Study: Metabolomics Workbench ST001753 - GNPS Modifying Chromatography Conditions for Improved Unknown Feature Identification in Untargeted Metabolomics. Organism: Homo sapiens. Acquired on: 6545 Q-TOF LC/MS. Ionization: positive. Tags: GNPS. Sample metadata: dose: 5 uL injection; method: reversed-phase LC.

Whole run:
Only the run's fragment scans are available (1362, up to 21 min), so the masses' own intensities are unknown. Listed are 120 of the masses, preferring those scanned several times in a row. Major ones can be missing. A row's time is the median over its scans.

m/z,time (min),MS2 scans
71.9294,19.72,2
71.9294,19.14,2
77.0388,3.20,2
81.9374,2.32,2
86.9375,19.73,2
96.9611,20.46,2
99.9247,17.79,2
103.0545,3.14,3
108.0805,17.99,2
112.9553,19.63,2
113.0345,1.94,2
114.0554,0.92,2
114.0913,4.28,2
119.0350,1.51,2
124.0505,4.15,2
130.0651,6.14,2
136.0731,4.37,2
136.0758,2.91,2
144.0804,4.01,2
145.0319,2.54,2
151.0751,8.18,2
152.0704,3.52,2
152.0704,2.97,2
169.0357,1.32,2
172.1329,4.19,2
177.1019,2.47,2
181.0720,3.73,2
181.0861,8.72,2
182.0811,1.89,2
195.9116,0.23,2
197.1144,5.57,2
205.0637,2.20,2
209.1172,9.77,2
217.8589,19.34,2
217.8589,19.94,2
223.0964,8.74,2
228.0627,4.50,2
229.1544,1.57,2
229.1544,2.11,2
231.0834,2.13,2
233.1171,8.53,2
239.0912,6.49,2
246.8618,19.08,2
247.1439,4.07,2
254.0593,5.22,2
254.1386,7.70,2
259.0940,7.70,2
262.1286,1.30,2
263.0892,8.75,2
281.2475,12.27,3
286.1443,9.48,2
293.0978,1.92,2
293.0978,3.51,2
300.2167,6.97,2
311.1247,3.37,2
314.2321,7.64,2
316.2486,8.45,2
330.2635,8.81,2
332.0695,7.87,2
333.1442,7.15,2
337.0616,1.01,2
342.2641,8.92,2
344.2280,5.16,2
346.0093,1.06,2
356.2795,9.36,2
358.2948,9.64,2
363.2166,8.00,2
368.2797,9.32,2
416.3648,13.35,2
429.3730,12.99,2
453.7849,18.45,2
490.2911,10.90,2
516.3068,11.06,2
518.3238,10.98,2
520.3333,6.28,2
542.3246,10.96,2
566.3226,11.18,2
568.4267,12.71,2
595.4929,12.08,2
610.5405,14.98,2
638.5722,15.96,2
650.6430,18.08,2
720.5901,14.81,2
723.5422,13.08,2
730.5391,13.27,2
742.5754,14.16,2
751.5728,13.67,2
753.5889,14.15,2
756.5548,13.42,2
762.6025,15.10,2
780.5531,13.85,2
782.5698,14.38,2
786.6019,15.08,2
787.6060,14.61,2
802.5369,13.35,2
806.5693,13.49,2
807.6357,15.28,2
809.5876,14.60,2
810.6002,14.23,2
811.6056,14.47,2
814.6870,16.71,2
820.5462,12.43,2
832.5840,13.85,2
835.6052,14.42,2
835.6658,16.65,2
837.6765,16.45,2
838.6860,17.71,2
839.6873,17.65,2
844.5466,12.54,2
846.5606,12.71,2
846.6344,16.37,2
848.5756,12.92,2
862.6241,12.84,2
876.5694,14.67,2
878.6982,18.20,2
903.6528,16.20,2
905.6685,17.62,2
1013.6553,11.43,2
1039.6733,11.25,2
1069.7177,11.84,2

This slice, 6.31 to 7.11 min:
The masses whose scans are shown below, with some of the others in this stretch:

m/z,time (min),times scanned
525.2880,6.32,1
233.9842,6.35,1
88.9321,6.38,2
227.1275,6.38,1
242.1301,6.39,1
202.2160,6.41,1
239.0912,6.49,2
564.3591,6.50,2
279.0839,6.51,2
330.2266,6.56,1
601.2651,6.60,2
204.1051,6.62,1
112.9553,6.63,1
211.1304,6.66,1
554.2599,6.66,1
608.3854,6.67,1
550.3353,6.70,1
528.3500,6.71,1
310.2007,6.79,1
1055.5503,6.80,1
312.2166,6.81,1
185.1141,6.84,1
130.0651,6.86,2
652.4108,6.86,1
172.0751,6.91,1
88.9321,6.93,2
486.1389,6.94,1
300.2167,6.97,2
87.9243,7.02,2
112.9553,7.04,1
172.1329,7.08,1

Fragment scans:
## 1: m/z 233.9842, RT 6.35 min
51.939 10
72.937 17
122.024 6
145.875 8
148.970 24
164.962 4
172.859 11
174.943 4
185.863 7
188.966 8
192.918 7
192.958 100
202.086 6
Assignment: Reads as inorganic or metal-containing ion.

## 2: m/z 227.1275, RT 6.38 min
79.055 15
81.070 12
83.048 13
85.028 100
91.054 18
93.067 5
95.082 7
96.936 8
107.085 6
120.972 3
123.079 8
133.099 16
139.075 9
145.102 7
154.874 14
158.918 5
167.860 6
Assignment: Ion formula C12H19O4+; adduct and structure open.
Assigned peaks:
- 139.075 = C8H11O2+
- 107.085 = C8H11+
- 91.054 = C7H7+
- 85.028 = C4H5O2+
- 81.070 = C6H9+
- 79.055 = C6H7+

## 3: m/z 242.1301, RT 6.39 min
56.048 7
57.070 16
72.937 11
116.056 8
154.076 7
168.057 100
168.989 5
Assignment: [M+H]+ of C13H20ClNO; best candidate, uncertain: threo-Dihydrobupropion, CC(NC(C)(C)C)C(O)c1cccc(Cl)c1. Class: Benzene and substituted derivatives.
Assigned peaks:
- 168.057 = C9H11ClN+
- 57.070 = C4H9+
Candidates for C13H20ClNO [M+H]+, with the chance of each:
- 55% threo-Dihydrobupropion, CC(NC(C)(C)C)C(O)c1cccc(Cl)c1
- 4% 2-(tert-butylamino)-1-(4-chlorophenyl)propan-1-ol, CC(NC(C)(C)C)C(O)c1ccc(Cl)cc1
- 41% none of these

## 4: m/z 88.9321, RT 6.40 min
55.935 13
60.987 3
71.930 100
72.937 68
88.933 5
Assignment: Reads as inorganic or metal-containing ion.

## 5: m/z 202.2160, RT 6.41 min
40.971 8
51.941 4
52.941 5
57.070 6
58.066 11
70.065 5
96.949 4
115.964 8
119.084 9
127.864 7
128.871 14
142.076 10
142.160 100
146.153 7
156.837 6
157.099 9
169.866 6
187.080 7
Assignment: Tentative composition C12H28NO+.
Assigned peaks:
- 146.153 = C8H20NO+
- 142.160 = C9H20N+
- 70.065 = C4H8N+
- 57.070 = C4H9+

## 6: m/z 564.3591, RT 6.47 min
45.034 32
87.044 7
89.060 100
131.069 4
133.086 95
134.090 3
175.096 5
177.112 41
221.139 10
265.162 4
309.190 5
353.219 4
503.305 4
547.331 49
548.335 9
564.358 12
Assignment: [M+NH4]+, C24H50O13, C(COCCOCCOCCOCCOCCOCCOCCOCCO)OCCOCCOCCO, dodecaethylene glycol [level 2].
Assigned peaks:
- 564.358 = C24H54NO13+ precursor
- 547.331 = C24H51O13+
- 503.305 = C22H47O12+
- 309.190 = C14H29O7+
- 221.139 = C10H21O5+
- 177.112 = C8H17O4+
- 175.096 = C8H15O4+
- 133.086 = C6H13O3+
- 131.069 = C6H11O3+
- 89.060 = C4H9O2+
- 87.044 = C4H7O2+

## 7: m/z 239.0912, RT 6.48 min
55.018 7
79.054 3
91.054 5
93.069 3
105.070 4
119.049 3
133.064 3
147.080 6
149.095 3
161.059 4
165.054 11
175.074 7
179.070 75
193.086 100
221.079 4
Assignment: Likely formula C12H14O5 ([M+H]+, ion C12H15O5+).
Assigned peaks:
- 193.086 = C11H13O3+
- 179.070 = C10H11O3+
- 175.074 = C11H11O2+
- 165.054 = C9H9O3+
- 147.080 = C10H11O+
- 105.070 = C8H9+
- 91.054 = C7H7+
- 55.018 = C3H3O+
Candidates for C12H14O5 [M+H]+, with the chance of each:
- 39% 3-carboxy-4-methyl-5-propylene-2-furanpropanoic acid, CC=Cc1oc(CCC(=O)O)c(C(=O)O)c1C
- 5% 3,4-dimethyl-5-carboxyethyl-2-furanacrylic acid, Cc1c(C=CC(=O)O)oc(CCC(=O)O)c1C
- 56% none of these

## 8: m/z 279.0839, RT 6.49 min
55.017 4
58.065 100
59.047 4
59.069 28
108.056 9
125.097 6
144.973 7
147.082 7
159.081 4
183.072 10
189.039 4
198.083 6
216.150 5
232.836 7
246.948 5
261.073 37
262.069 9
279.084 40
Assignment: Mass differences fit H2O to 261.073. Small ions: 108.056 C5H6N3+, 58.065 C3H8N+.

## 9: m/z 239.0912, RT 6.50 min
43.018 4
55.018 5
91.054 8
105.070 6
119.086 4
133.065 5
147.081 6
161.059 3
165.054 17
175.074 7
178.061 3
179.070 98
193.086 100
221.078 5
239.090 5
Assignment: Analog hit: 3-hydroxy-4,6-nonadienoic acid | CCC=CC=CC(O)CC(=O)O | [M+H-H2O]+ | delta +86.0004 | +C3H2O3. Ion formula C12H15O5+. Treat the relationship as a lead only.
Assigned peaks:
- 239.090 = C12H15O5+ precursor
- 193.086 = C11H13O3+
- 179.070 = C10H11O3+
- 165.054 = C9H9O3+
- 105.070 = C8H9+
- 91.054 = C7H7+
- 55.018 = C3H3O+

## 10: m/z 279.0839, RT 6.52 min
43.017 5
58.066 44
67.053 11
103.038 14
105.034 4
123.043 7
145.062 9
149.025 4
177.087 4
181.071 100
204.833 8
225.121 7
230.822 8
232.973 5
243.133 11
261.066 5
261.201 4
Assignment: Small ions: 103.038 C4H7O3+, 58.066 C3H8N+, 43.017 C2H3O+.

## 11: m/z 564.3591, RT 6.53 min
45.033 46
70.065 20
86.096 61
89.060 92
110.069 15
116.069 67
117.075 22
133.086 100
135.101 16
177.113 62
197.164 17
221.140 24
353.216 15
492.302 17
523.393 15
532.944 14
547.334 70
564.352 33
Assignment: Ion formula C24H54NO13+; adduct and structure open. Class: Organooxygen compounds.
Assigned peaks:
- 564.352 = C24H54NO13+ precursor
- 221.140 = C13H19NO2+•
- 177.113 = C8H17O4+
- 135.101 = C6H15O3+
- 133.086 = C6H13O3+
- 89.060 = C4H9O2+
- 45.033 = C2H5O+

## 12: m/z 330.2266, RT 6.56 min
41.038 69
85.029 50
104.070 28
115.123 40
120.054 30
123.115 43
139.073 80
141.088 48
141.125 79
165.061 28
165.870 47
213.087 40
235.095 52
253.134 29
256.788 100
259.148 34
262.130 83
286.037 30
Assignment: Small ions: 115.123 C6H15N2+, 104.070 C4H10NO2+, 85.029 C4H5O2+, 41.038 C3H5+.

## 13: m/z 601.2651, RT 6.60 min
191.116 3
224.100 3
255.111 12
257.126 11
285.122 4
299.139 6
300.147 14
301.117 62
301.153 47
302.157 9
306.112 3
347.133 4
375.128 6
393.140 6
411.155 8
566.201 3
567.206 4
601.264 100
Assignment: Likely formula C33H36N4O7 ([M+H]+, ion C33H37N4O7+). Class: Tetrapyrroles and derivatives.
Assigned peaks:
- 601.264 = C33H37N4O7+ precursor
- 411.155 = C22H23N2O6+
- 393.140 = C17H21N4O7+
- 375.128 = C17H19N4O6+
- 347.133 = C16H19N4O5+
- 306.112 = C19H16NO3+
- 301.153 = C17H21N2O3+
- 301.117 = C16H17N2O4+
- 300.147 = C17H20N2O3+•
- 299.139 = C17H19N2O3+
- 285.122 = C16H17N2O3+
- 257.126 = C12H19NO5+•

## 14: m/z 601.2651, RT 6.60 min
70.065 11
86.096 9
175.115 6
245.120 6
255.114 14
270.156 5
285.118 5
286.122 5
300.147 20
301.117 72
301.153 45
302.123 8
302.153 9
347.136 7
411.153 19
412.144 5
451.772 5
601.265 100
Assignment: Likely formula C33H36N4O7 ([M+H]+, ion C33H37N4O7+). Class: Tetrapyrroles and derivatives.
Assigned peaks:
- 601.265 = C33H37N4O7+ precursor
- 411.153 = C22H23N2O6+
- 302.153 = C21H20NO+
- 301.153 = C14H23NO6+•
- 301.117 = C16H17N2O4+
- 300.147 = C17H20N2O3+•
- 286.122 = C20H16NO+
- 285.118 = C11H17N4O5+
- 255.114 = C15H15N2O2+
- 86.096 = C5H12N+
- 70.065 = C4H8N+

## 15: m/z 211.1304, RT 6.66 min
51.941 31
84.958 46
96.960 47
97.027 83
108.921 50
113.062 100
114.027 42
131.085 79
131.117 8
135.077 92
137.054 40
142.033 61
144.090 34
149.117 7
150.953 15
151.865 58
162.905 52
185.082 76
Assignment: Small ions: 149.117 C7H17O3+.

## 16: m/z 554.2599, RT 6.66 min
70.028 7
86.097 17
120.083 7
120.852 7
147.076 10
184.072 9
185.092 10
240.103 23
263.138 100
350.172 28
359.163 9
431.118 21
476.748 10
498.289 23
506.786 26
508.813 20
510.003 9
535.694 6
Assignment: Small ions: 147.076 C5H11N2O3+, 70.028 C3H4NO+.

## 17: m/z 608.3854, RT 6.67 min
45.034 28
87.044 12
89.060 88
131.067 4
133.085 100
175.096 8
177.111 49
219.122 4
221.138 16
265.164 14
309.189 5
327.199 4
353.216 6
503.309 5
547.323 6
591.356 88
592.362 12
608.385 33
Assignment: Tentative: HO-PEG13-OH (C26H54O14, [M+NH4]+), OCCOCCOCCOCCOCCOCCOCCOCCOCCOCCOCCOCCOCCO, or a close isomer.
Assigned peaks:
- 608.385 = C26H58NO14+ precursor
- 265.164 = C12H25O6+
- 221.138 = C10H21O5+
- 219.122 = C10H19O5+
- 177.111 = C8H17O4+
- 133.085 = C6H13O3+
- 89.060 = C4H9O2+
- 87.044 = C4H7O2+

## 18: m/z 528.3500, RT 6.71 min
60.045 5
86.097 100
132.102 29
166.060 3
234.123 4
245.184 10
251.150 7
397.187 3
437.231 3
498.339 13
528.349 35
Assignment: Mass differences fit CH2O to 498.339. Small ions: 132.102 C6H14NO2+, 86.097 C5H12N+. Possible markers: 86.097 (leucine or isoleucine immonium).

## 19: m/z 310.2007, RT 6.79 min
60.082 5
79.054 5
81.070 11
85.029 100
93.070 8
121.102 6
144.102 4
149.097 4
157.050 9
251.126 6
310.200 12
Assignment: Lipid: CAR 10:3 (C17H27NO4, [M+H]+).
Assigned peaks:
- 310.200 = C17H28NO4+ precursor
- 251.126 = C14H19O4+
- 157.050 = C7H9O4+
- 149.097 = C10H13O+
- 121.102 = C9H13+
- 93.070 = C7H9+
- 85.029 = C4H5O2+
- 81.070 = C6H9+
- 79.054 = C6H7+
- 60.082 = C3H10N+

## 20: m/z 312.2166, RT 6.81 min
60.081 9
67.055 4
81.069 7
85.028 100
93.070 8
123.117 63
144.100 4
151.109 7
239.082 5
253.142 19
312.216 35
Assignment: acylcarnitine; CAR 10:2; C17H29NO4; [M+H]+.
Assigned peaks:
- 312.216 = C17H30NO4+ precursor
- 253.142 = C14H21O4+
- 123.117 = C9H15+
- 93.070 = C7H9+
- 85.028 = C4H5O2+
- 81.069 = C6H9+
- 60.081 = C3H10N+

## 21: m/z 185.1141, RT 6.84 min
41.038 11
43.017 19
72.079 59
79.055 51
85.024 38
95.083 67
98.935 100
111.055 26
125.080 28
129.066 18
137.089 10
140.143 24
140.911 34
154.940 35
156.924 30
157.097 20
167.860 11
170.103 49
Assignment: Tentative composition C8H18NaO3+. This ion alone may not settle the call. Some main peaks are unassigned, so the spectrum may be mixed.

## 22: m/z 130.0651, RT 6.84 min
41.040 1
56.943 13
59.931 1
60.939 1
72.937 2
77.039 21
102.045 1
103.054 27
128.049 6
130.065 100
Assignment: Ion formula C9H8N+; adduct and structure open.
Assigned peaks:
- 130.065 = C9H8N+ precursor
- 103.054 = C8H7+
- 77.039 = C6H5+

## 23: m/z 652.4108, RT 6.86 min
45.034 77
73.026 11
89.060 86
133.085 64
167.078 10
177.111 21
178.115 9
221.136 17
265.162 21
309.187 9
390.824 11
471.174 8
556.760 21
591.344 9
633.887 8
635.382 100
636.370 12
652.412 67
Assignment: Likely HO-PEG14-OH, OCCOCCOCCOCCOCCOCCOCCOCCOCCOCCOCCOCCOCCOCCO (C28H58O15, [M+NH4]+).
Assigned peaks:
- 652.412 = C28H62NO15+ precursor
- 635.382 = C28H59O15+
- 177.111 = C8H17O4+
- 133.085 = C6H13O3+
- 89.060 = C4H9O2+
Candidates for C28H58O15 [M+NH4]+, with the chance of each:
- 85% HO-PEG14-OH, OCCOCCOCCOCCOCCOCCOCCOCCOCCOCCOCCOCCOCCOCCO
- 15% none of these

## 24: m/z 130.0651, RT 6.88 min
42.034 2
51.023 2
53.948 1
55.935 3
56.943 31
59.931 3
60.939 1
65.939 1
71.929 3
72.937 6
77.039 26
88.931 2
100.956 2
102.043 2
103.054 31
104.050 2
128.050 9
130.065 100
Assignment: Ion formula C9H8N+; adduct and structure open.
Assigned peaks:
- 130.065 = C9H8N+ precursor
- 104.050 = C7H6N+
- 103.054 = C8H7+
- 77.039 = C6H5+
- 51.023 = C4H3+
- 42.034 = C2H4N+

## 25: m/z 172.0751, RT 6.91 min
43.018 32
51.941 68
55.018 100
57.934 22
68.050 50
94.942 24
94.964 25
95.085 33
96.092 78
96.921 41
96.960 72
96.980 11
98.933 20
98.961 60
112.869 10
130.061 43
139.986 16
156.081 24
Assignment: Small ions: 156.081 C11H10N+, 95.085 C7H11+, 68.050 C4H6N+, 55.018 C3H3O+, 43.018 C2H3O+.

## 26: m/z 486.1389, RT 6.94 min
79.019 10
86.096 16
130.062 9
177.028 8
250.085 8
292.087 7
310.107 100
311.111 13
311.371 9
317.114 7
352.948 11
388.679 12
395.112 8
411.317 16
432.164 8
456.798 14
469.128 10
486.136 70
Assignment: Mass differences fit C6H8O6 to 310.107. Small ions: 86.096 C5H12N+. Possible markers: 86.096 (leucine or isoleucine immonium).

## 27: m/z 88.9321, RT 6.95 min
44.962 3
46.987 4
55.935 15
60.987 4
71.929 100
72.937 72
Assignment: Reads as inorganic or metal-containing ion.

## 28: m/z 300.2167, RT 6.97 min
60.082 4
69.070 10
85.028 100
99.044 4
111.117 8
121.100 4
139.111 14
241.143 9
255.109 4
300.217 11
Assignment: Lipid: CAR 9:1 (C16H29NO4, [M+H]+).
Assigned peaks:
- 300.217 = C16H30NO4+ precursor
- 241.143 = C13H21O4+
- 139.111 = C9H15O+
- 111.117 = C8H15+
- 99.044 = C5H7O2+
- 85.028 = C4H5O2+
- 69.070 = C5H9+

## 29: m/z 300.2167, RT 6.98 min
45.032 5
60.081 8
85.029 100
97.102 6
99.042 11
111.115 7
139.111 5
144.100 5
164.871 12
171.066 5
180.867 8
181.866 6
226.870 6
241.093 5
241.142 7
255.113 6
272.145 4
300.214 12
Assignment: CAR 9:1, C16H29NO4, [M+H]+; acylcarnitine by its class-specific fragments.
Assigned peaks:
- 300.214 = C16H30NO4+ precursor
- 241.142 = C13H21O4+
- 139.111 = C9H15O+
- 85.029 = C4H5O2+
- 60.081 = C3H10N+

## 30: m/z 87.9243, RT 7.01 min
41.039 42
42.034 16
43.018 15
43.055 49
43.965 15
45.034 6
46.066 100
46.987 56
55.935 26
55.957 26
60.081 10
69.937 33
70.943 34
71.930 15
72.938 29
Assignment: No annotation.

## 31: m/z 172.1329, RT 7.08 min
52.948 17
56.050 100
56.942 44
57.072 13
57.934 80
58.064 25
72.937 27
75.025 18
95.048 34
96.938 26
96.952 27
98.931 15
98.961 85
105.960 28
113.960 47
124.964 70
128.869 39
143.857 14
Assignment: Likely formula C9H17NO2 ([M+H]+, ion C9H18NO2+). Some main peaks are unassigned, so the spectrum may be mixed.

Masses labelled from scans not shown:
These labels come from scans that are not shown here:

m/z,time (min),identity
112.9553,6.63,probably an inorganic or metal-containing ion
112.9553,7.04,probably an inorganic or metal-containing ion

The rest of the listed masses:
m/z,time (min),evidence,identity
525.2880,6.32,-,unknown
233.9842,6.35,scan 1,probably an inorganic or metal-containing ion
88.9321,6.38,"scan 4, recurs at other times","probably an inorganic or metal-containing ion (perhaps background, or a peak's tail)"
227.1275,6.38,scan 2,C12H19O4+
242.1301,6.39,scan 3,"tentatively threo-Dihydrobupropion, C13H20ClNO [M+H]+"
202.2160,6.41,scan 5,tentatively C12H28NO+
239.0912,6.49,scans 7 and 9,probably C12H14O5 [M+H]+
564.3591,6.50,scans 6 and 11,"putatively dodecaethylene glycol, C24H50O13 [M+NH4]+, usually a lab contaminant"
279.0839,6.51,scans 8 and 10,unknown
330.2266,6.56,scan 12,unknown
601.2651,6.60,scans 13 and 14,probably C33H36N4O7 [M+H]+
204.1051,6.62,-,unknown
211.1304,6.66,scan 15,unknown
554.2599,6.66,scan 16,unknown
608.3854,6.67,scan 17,"tentatively HO-PEG13-OH or an isomer, C26H54O14 [M+NH4]+, usually a lab contaminant"
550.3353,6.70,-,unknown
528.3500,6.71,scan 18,unknown
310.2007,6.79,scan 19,"CAR 10:3, C17H27NO4 [M+H]+"
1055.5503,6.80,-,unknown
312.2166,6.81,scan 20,"CAR 10:2, C17H29NO4 [M+H]+"
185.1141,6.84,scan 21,tentatively C8H18NaO3+ (the spectrum may be mixed)
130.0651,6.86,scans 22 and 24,C9H8N+
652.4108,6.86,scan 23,"likely HO-PEG14-OH, C28H58O15 [M+NH4]+, usually a lab contaminant"
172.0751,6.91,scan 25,unknown
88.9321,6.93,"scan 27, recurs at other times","probably an inorganic or metal-containing ion (perhaps background, or a peak's tail)"
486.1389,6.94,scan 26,unknown
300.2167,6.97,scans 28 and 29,"CAR 9:1, C16H29NO4 [M+H]+"
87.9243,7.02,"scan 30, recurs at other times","unknown (perhaps background, or a peak's tail)"
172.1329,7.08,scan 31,probably C9H17NO2 [M+H]+ (the spectrum may be mixed)